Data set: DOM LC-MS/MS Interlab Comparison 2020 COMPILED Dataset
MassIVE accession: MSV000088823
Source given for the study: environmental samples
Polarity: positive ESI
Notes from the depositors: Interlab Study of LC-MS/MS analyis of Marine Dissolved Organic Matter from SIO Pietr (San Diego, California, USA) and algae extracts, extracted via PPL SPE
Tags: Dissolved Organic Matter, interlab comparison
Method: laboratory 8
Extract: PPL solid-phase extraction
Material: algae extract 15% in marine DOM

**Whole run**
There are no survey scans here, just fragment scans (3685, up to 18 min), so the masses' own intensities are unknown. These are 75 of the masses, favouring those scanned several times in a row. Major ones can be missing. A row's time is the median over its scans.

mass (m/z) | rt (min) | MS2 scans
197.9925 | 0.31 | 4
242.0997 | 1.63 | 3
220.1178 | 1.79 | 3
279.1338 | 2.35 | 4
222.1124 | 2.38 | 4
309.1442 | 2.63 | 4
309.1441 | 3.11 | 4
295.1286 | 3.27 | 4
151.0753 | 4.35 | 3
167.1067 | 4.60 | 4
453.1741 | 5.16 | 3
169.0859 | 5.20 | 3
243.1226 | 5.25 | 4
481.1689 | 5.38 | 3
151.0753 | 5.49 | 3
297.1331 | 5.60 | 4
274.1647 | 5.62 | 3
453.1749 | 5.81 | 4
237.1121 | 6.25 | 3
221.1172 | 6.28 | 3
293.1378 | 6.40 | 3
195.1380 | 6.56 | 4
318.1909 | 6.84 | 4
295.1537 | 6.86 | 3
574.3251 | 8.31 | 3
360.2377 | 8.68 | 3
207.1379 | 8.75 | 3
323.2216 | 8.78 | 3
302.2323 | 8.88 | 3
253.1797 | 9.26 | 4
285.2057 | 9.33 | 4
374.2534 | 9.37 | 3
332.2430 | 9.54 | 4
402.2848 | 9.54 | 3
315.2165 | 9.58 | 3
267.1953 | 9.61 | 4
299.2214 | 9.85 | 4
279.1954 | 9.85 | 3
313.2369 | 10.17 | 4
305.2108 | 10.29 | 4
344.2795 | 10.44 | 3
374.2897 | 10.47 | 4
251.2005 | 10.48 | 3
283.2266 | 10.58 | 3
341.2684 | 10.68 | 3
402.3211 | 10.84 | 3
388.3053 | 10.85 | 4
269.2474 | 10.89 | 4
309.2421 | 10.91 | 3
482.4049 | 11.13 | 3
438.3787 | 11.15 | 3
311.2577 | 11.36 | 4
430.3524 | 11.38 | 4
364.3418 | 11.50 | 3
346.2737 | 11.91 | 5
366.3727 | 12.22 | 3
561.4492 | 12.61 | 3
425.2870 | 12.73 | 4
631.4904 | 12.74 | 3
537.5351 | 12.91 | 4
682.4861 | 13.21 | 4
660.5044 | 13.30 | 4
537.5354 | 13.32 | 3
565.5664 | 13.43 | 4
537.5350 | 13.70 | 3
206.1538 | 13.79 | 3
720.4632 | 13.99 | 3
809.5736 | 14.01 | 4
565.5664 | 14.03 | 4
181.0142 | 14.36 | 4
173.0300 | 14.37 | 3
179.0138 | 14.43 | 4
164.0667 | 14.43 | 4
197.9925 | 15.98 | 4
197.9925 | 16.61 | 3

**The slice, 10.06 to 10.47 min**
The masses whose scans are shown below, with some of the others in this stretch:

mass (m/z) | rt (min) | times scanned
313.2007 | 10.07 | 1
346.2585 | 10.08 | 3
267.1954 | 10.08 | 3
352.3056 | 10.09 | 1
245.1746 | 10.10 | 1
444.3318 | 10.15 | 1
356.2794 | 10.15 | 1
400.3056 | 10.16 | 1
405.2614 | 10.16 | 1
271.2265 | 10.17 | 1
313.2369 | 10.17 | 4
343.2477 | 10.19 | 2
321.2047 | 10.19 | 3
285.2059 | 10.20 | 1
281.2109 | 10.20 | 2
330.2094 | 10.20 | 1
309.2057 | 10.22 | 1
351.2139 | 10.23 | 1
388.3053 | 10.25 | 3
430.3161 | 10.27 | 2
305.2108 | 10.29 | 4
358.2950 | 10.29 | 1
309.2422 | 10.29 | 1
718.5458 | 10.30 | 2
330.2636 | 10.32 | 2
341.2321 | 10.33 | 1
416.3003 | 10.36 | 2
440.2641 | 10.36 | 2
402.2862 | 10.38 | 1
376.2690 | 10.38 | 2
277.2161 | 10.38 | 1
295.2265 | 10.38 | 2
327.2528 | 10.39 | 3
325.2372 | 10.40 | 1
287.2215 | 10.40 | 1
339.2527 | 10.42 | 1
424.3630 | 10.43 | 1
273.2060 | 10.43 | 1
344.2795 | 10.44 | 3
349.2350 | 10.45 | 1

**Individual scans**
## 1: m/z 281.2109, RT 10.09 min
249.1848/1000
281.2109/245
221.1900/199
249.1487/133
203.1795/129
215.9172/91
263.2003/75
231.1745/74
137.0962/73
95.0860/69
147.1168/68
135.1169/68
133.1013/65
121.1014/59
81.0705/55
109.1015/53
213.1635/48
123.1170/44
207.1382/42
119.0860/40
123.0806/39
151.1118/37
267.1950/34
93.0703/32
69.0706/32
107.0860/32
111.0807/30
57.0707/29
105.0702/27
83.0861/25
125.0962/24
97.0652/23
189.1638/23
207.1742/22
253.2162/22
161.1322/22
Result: Composition C17H29O3+; not identified further. (p = 1.00).
Peak formulas, by exact mass: 281.2109 C17H29O3+ (precursor); 263.2003 C17H27O2+ loss of H2O; 249.1848 C16H25O2+ loss of CH4O; 231.1745 C16H23O+; 221.1900 C15H25O+ loss of C2H4O2; 213.1635 C16H21+; 207.1382 C13H19O2+ loss of C4H10O; 203.1795 C15H23+ loss of C2H6O3; 147.1168 C11H15+; 137.0962 C9H13O+; 135.1169 C10H15+; 133.1013 C10H13+; 123.1170 C9H15+; 121.1014 C9H13+; 119.0860 C9H11+; 109.1015 C8H13+; 95.0860 C7H11+; 81.0705 C6H9+

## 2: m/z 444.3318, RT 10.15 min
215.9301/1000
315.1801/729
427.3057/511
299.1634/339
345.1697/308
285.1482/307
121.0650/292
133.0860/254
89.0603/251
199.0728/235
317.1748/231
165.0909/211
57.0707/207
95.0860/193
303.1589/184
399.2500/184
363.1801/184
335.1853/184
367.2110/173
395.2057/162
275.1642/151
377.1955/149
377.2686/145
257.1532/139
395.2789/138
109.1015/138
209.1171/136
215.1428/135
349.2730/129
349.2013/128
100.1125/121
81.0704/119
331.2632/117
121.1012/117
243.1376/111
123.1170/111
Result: Best ion formula, uncertain: C24H46NO6+. (p = 0.59).
Peak formulas, by exact mass: 427.3057 C24H43O6+ loss of NH3; 395.2789 C23H39O5+; 377.2686 C23H37O4+; 331.2632 C22H35O2+; 315.1801 C16H27O6+; 243.1376 C16H19O2+; 215.1428 C15H19O+; 209.1171 C12H17O3+; 165.0909 C10H13O2+; 123.1170 C9H15+; 121.1012 C9H13+; 121.0650 C8H9O+; 109.1015 C8H13+; 95.0860 C7H11+; 81.0704 C6H9+; 57.0707 C4H9+

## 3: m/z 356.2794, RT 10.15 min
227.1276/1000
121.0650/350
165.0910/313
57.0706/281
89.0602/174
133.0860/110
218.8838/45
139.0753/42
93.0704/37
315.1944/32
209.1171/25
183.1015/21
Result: [M+NH4]+ of C20H34O4; best candidate, uncertain: CC(C)(C)CC(C)(C)c1ccc(OCCOCCOCCO)cc1. (p = 0.60).
Peak formulas, by exact mass: 227.1276 C12H19O4+; 165.0910 C10H13O2+; 139.0753 C8H11O2+; 121.0650 C8H9O+; 57.0706 C4H9+
Ranked candidates for C20H34O4 [M+NH4]+: CC(C)(C)CC(C)(C)c1ccc(OCCOCCOCCO)cc1 0.60; none of these 0.40

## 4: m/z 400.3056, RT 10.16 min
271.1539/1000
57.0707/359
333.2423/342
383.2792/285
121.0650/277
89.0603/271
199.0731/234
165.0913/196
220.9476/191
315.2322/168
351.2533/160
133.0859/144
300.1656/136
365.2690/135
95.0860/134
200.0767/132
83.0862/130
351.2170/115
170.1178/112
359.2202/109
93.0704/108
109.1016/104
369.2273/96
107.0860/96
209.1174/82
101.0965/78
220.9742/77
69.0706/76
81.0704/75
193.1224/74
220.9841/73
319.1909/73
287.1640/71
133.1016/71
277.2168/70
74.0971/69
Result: [M+NH4]+ of C22H38O5; probably misoprostol, CCCCC(C)(O)CC=CC1C(O)CC(=O)C1CCCCCCC(=O)OC or a near isomer. (p = 0.80).
Peak formulas, by exact mass: 383.2792 C22H39O5+ loss of NH3; 365.2690 C22H37O4+ loss of H2O + NH3; 351.2533 C21H35O4+; 333.2423 C21H33O3+; 315.2322 C21H31O2+; 271.1539 C14H23O5+; 209.1174 C12H17O3+; 193.1224 C12H17O2+; 170.1178 C9H16NO2+; 165.0913 C10H13O2+; 133.1016 C10H13+; 121.0650 C8H9O+; 109.1016 C8H13+; 107.0860 C8H11+; 101.0965 C6H13O+; 95.0860 C7H11+; 93.0704 C7H9+; 83.0862 C6H11+; 81.0704 C6H9+; 69.0706 C5H9+; 57.0707 C4H9+
Ranked candidates for C22H38O5 [M+NH4]+: misoprostol, CCCCC(C)(O)CC=CC1C(O)CC(=O)C1CCCCCCC(=O)OC 0.45; CCCCCC(C=CC1C(OC)CC(=O)C1CCCCCCC(=O)O)OC 0.08; CCC1OC(=O)C(C)CC(C)CC(C)(OC)CC(C)C(=O)C(C)=CC1(C)O 0.04; Unoprostone, CCCCCCCC(=O)CCC1C(O)CC(O)C1CC=CCCCC(=O)O 0.04; COC(=O)C1C(CCCCCCCCCCCCCC(C)=O)OC(=O)C1C 0.04; none of these 0.35

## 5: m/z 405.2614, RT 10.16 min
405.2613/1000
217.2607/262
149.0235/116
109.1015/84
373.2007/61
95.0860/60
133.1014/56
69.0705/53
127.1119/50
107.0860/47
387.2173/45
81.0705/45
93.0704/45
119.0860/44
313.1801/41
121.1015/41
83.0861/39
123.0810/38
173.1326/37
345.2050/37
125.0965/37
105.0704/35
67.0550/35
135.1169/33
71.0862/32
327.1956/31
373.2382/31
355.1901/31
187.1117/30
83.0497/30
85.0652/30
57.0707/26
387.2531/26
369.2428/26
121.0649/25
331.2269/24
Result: Appears at about the same time as scan 4, and the two masses fit one molecule, C22H38O5, as [M+NH4]+ there and [M+Na]+ here. That would make the ion C22H38NaO5+.
Peak formulas, by exact mass: 405.2613 C22H38NaO5+ (precursor); 345.2050 C19H30NaO4+ loss of C3H8O; 331.2269 C21H31O3+; 187.1117 C13H15O+; 173.1326 C13H17+; 149.0235 C8H5O3+; 135.1169 C10H15+; 133.1014 C10H13+; 127.1119 C8H15O+; 125.0965 C8H13O+; 123.0810 C8H11O+; 121.1015 C9H13+; 121.0649 C8H9O+; 119.0860 C9H11+; 109.1015 C8H13+; 107.0860 C8H11+; 105.0704 C8H9+; 95.0860 C7H11+; 93.0704 C7H9+; 85.0652 C5H9O+; 83.0861 C6H11+; 83.0497 C5H7O+; 81.0705 C6H9+; 71.0862 C5H11+; 69.0705 C5H9+; 67.0550 C5H7+; 57.0707 C4H9+

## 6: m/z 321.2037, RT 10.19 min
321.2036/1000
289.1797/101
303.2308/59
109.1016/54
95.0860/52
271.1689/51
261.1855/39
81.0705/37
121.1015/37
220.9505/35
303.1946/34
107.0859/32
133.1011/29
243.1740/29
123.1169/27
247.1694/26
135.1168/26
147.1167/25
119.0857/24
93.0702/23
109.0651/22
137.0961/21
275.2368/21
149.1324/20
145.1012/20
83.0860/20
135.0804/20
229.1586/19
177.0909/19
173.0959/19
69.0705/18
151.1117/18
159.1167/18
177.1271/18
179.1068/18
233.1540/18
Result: Losses from the precursor: H2O to 303.1946. Low-mass fragments fit 151.1117 C10H15O+, 149.1324 C11H17+, 137.0961 C9H13O+, 135.1168 C10H15+, 123.1169 C9H15+, 121.1015 C9H13+, 119.0857 C9H11+, 109.1016 C8H13+, 109.0651 C7H9O+, 107.0859 C8H11+, 95.0860 C7H11+, 93.0702 C7H9+, 83.0860 C6H11+, 81.0705 C6H9+.

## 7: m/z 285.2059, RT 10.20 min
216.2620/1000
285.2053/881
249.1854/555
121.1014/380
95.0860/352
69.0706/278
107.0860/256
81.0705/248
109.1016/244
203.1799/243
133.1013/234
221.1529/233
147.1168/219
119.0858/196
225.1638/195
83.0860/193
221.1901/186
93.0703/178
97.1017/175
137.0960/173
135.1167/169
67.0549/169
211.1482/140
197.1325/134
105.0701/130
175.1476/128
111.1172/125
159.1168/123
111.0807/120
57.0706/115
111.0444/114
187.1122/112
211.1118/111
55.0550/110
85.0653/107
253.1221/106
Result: Composition C16H29O4+; not identified further. (p = 0.97).
Peak formulas, by exact mass: 285.2053 C16H29O4+ (precursor); 249.1854 C16H25O2+ loss of 2 H2O; 221.1901 C15H25O+ loss of CH2O2 + H2O; 203.1799 C15H23+; 197.1325 C15H17+; 187.1122 C13H15O+; 175.1476 C13H19+; 147.1168 C11H15+; 137.0960 C9H13O+; 135.1167 C10H15+; 133.1013 C10H13+; 121.1014 C9H13+; 119.0858 C9H11+; 111.1172 C8H15+; 111.0807 C7H11O+; 111.0444 C6H7O2+; 109.1016 C8H13+; 107.0860 C8H11+; 105.0701 C8H9+; 97.1017 C7H13+; 95.0860 C7H11+; 93.0703 C7H9+; 85.0653 C5H9O+; 83.0860 C6H11+; 81.0705 C6H9+; 69.0706 C5H9+; 67.0549 C5H7+; 57.0706 C4H9+; 55.0550 C4H7+

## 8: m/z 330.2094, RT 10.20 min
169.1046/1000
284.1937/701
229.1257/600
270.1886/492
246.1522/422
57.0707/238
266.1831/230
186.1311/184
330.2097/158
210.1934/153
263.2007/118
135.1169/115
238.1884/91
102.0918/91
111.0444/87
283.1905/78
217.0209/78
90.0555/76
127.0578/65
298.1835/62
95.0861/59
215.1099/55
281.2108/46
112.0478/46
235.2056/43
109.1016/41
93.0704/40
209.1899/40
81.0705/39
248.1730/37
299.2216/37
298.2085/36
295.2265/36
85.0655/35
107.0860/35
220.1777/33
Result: Likely formula C17H31NO3S ([M+H]+, ion C17H32NO3S+). A better scan would help confirm this. (p = 0.82).
Peak formulas, by exact mass: 330.2097 C17H32NO3S+ (precursor); 298.1835 C16H28NO2S+ loss of CH4O; 281.2108 C17H29O3+ loss of H3NS; 270.1886 C15H28NOS+ loss of C2H4O2; 263.2007 C17H27O2+; 246.1522 C12H24NO2S+ loss of C5H8O; 235.2056 C16H27O+ loss of CH5NO2S; 229.1257 C12H21O2S+; 215.1099 C11H19O2S+; 186.1311 C10H20NS+; 169.1046 C10H17S+; 135.1169 C10H15+; 127.0578 C7H11S+; 111.0444 C6H7O2+; 109.1016 C8H13+; 102.0918 C5H12NO+; 95.0861 C7H11+; 90.0555 C3H8NO2+; 57.0707 C4H9+

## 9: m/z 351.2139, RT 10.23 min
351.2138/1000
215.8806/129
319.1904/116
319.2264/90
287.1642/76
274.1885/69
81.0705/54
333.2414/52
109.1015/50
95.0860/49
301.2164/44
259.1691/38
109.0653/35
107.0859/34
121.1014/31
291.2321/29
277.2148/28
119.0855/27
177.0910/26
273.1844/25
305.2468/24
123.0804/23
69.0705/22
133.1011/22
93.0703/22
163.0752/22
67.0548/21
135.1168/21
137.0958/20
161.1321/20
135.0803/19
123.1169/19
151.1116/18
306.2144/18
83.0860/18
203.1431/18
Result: Likely formula C18H32O5 ([M+Na]+, ion C18H32NaO5+). Another ion of the same compound would help confirm this. (p = 0.80).
Peak formulas, by exact mass: 351.2138 C18H32NaO5+ (precursor); 277.2148 C16H30NaO2+ loss of C2H2O3; 259.1691 C17H23O2+; 177.0910 C11H13O2+; 163.0752 C10H11O2+; 161.1321 C12H17+; 151.1116 C10H15O+; 137.0958 C9H13O+; 135.1168 C10H15+; 135.0803 C9H11O+; 133.1011 C10H13+; 123.1169 C9H15+; 123.0804 C8H11O+; 121.1014 C9H13+; 119.0855 C9H11+; 109.1015 C8H13+; 109.0653 C7H9O+; 107.0859 C8H11+; 95.0860 C7H11+; 93.0703 C7H9+; 83.0860 C6H11+; 81.0705 C6H9+; 69.0705 C5H9+; 67.0548 C5H7+

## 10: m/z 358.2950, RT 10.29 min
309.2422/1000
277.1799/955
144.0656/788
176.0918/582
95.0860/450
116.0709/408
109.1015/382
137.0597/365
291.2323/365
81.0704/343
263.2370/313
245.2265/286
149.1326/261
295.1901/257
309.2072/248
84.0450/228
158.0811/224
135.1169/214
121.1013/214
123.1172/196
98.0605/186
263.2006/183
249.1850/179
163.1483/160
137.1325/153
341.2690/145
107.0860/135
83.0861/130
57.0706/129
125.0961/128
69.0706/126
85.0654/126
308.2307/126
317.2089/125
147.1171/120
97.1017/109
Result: Best ion formula, uncertain: C20H40NO4+. (p = 0.80).
Peak formulas, by exact mass: 341.2690 C20H37O4+ loss of NH3; 309.2422 C19H33O3+; 291.2323 C19H31O2+; 263.2370 C18H31O+; 263.2006 C17H27O2+; 245.2265 C18H29+; 176.0918 C7H14NO4+; 163.1483 C12H19+; 158.0811 C7H12NO3+; 149.1326 C11H17+; 147.1171 C11H15+; 137.1325 C10H17+; 137.0597 C8H9O2+; 135.1169 C10H15+; 125.0961 C8H13O+; 123.1172 C9H15+; 121.1013 C9H13+; 109.1015 C8H13+; 107.0860 C8H11+; 97.1017 C7H13+; 95.0860 C7H11+; 85.0654 C5H9O+; 83.0861 C6H11+; 81.0704 C6H9+; 69.0706 C5H9+; 57.0706 C4H9+

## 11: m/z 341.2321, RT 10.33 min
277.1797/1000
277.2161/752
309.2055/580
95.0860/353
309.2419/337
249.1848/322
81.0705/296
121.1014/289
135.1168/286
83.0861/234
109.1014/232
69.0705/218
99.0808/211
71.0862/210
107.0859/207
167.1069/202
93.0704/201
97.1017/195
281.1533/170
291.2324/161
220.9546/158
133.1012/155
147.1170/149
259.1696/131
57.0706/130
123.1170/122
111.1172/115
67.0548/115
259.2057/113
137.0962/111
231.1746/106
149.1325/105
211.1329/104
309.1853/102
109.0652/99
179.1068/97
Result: Likely formula C19H32O5 ([M+H]+, ion C19H33O5+). (p = 0.88).
Peak formulas, by exact mass: 277.2161 C18H29O2+ loss of CH2O2 + H2O; 277.1797 C17H25O3+; 259.2057 C18H27O+; 259.1696 C17H23O2+; 249.1848 C16H25O2+ loss of C3H8O3; 231.1746 C16H23O+; 211.1329 C12H19O3+; 179.1068 C11H15O2+; 167.1069 C10H15O2+; 149.1325 C11H17+; 147.1170 C11H15+; 137.0962 C9H13O+; 135.1168 C10H15+; 133.1012 C10H13+; 123.1170 C9H15+; 121.1014 C9H13+; 111.1172 C8H15+; 109.1014 C8H13+; 109.0652 C7H9O+; 107.0859 C8H11+; 99.0808 C6H11O+; 97.1017 C7H13+; 95.0860 C7H11+; 93.0704 C7H9+; 83.0861 C6H11+; 81.0705 C6H9+; 71.0862 C5H11+; 69.0705 C5H9+; 67.0548 C5H7+; 57.0706 C4H9+

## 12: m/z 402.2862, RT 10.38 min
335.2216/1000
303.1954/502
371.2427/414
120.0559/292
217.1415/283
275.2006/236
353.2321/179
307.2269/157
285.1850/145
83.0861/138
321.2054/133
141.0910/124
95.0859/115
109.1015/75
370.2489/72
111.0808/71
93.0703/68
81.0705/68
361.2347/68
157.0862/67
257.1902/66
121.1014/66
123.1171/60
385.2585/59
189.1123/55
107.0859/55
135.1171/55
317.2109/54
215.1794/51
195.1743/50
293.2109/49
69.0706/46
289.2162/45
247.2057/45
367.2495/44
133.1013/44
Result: Likely formula C21H36O6 ([M+NH4]+, ion C21H40NO6+). (p = 0.90).
Peak formulas, by exact mass: 385.2585 C21H37O6+ loss of NH3; 371.2427 C20H35O6+ loss of CH5N; 367.2495 C21H35O5+ loss of H2O + NH3; 353.2321 C20H33O5+; 335.2216 C20H31O4+; 317.2109 C20H29O3+; 307.2269 C19H31O3+; 303.1954 C19H27O3+; 293.2109 C18H29O3+; 289.2162 C19H29O2+; 285.1850 C19H25O2+; 275.2006 C18H27O2+; 257.1902 C18H25O+; 215.1794 C16H23+; 195.1743 C13H23O+; 189.1123 C9H17O4+; 157.0862 C8H13O3+; 141.0910 C8H13O2+; 135.1171 C10H15+; 133.1013 C10H13+; 123.1171 C9H15+; 121.1014 C9H13+; 111.0808 C7H11O+; 109.1015 C8H13+; 107.0859 C8H11+; 95.0859 C7H11+; 93.0703 C7H9+; 83.0861 C6H11+; 81.0705 C6H9+; 69.0706 C5H9+

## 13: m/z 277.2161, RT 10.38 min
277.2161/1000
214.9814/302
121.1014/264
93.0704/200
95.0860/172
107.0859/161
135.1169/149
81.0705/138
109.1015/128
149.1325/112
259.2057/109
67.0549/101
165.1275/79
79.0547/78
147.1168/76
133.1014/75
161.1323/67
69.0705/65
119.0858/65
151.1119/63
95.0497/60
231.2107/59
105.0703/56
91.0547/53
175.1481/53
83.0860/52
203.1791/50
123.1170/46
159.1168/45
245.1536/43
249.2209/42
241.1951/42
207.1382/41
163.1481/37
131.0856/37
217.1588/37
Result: Composition C18H29O2+; not identified further. (p = 1.00).
Peak formulas, by exact mass: 277.2161 C18H29O2+ (precursor); 259.2057 C18H27O+ loss of H2O; 249.2209 C17H29O+ loss of CO; 241.1951 C18H25+ loss of 2 H2O; 231.2107 C17H27+ loss of CH2O2; 217.1588 C15H21O+ loss of C3H8O; 207.1382 C13H19O2+ loss of C5H10; 203.1791 C15H23+ loss of C3H6O2; 175.1481 C13H19+; 165.1275 C11H17O+; 163.1481 C12H19+; 161.1323 C12H17+; 159.1168 C12H15+; 151.1119 C10H15O+; 149.1325 C11H17+; 147.1168 C11H15+; 135.1169 C10H15+; 133.1014 C10H13+; 131.0856 C10H11+; 123.1170 C9H15+; 121.1014 C9H13+; 119.0858 C9H11+; 109.1015 C8H13+; 107.0859 C8H11+; 105.0703 C8H9+; 95.0860 C7H11+; 95.0497 C6H7O+; 93.0704 C7H9+; 91.0547 C7H7+; 83.0860 C6H11+; 81.0705 C6H9+; 79.0547 C6H7+; 69.0705 C5H9+; 67.0549 C5H7+

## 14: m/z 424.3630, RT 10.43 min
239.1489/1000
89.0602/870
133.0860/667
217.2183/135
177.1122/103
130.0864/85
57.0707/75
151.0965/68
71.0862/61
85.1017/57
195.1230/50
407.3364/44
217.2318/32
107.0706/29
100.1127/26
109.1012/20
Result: [M+NH4]+ of C22H46O6; probably Laureth-5, CCCCCCCCCCCCOCCOCCOCCOCCOCCO or a near isomer. (p = 0.76). Likely class: Organooxygen compounds.
Peak formulas, by exact mass: 407.3364 C22H47O6+ loss of NH3; 239.1489 C10H23O6+; 195.1230 C8H19O5+; 151.0965 C6H15O4+; 85.1017 C6H13+; 71.0862 C5H11+; 57.0707 C4H9+
Ranked candidates for C22H46O6 [M+NH4]+: Laureth-5, CCCCCCCCCCCCOCCOCCOCCOCCOCCO 0.48; CCCCCCCCCCC(C)OCCOCCOCCOCCOCCO 0.17; CCCCCCCCCC(CC)OCCOCCOCCOCCOCCO 0.09; CCCCCCCC(CCCC)OCCOCCOCCOCCOCCO 0.04; none of these 0.22

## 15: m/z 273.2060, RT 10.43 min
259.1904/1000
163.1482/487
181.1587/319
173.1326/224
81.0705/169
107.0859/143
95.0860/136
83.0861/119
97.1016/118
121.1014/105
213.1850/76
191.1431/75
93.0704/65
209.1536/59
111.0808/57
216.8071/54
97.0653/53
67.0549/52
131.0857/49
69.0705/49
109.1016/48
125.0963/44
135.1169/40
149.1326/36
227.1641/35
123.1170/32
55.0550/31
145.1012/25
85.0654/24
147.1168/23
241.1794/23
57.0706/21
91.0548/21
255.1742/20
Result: Likely formula C15H28O4 ([M+H]+, ion C15H29O4+). (p = 0.99).
Peak formulas, by exact mass: 259.1904 C14H27O4+ loss of CH2; 213.1850 C13H25O2+ loss of C2H4O2; 209.1536 C13H21O2+; 191.1431 C13H19O+; 181.1587 C12H21O+ loss of C3H8O3; 173.1326 C13H17+; 163.1482 C12H19+; 131.0857 C10H11+; 125.0963 C8H13O+; 121.1014 C9H13+; 111.0808 C7H11O+; 109.1016 C8H13+; 107.0859 C8H11+; 97.1016 C7H13+; 97.0653 C6H9O+; 95.0860 C7H11+; 93.0704 C7H9+; 83.0861 C6H11+; 81.0705 C6H9+; 69.0705 C5H9+; 67.0549 C5H7+
Ranked candidates for C15H28O4 [M+H]+: Dimethyl brassylate, COC(=O)CCCCCCCCCCCC(=O)OC 0.15; none of these 0.85

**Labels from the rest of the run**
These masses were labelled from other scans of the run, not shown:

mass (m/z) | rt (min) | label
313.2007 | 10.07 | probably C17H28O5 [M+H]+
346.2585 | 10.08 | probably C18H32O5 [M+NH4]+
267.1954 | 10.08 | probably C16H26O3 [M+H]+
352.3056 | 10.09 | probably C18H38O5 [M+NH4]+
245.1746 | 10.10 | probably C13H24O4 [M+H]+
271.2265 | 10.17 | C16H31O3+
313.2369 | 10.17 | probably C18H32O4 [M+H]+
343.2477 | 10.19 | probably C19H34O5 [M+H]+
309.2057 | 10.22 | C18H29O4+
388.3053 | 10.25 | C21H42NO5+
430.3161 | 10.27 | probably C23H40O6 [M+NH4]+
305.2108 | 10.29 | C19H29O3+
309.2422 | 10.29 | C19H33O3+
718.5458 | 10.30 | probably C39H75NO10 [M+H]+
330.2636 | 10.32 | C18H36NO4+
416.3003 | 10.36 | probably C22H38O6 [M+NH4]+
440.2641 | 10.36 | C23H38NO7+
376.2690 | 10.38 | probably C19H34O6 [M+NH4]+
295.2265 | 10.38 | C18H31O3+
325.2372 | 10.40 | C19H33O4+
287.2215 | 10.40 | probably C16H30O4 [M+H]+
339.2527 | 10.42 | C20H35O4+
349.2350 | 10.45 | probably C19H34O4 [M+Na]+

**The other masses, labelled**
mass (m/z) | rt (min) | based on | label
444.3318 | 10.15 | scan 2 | tentatively C24H46NO6+
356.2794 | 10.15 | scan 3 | tentatively CC(C)(C)CC(C)(C)c1ccc(OCCOCCOCCO)cc1, C20H34O4 [M+NH4]+, usually a lab contaminant
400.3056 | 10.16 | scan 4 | likely misoprostol or an isomer, C22H38O5 [M+NH4]+
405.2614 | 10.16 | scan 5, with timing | probably [M+Na]+ of the molecule that gives 400.3056 (likely misoprostol or an isomer)
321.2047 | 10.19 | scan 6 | unknown
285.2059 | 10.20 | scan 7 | C16H29O4+
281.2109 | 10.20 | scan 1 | C17H29O3+
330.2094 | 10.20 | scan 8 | probably C17H31NO3S [M+H]+
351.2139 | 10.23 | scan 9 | probably C18H32O5 [M+Na]+
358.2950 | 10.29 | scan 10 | tentatively C20H40NO4+
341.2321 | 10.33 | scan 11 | probably C19H32O5 [M+H]+
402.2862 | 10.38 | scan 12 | probably C21H36O6 [M+NH4]+
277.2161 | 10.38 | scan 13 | C18H29O2+
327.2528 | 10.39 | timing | probably [M+H]+ of the molecule that gives 349.2350 (C19H34O4)
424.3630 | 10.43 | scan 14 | likely Laureth-5 or an isomer, C22H46O6 [M+NH4]+, usually a lab contaminant
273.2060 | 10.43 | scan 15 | probably C15H28O4 [M+H]+
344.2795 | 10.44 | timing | probably [M+NH4]+ of the molecule that gives 349.2350 (C19H34O4)

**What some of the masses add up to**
- At 10.16 min, 2 masses probably come from one molecule, likely misoprostol or an isomer (C22H38O5): 400.3056 [M+NH4]+ and 405.2614 [M+Na]+.
- At 10.45 min, 3 masses probably come from one molecule, C19H34O4: 349.2350 [M+Na]+, 327.2528 [M+H]+ and 344.2795 [M+NH4]+.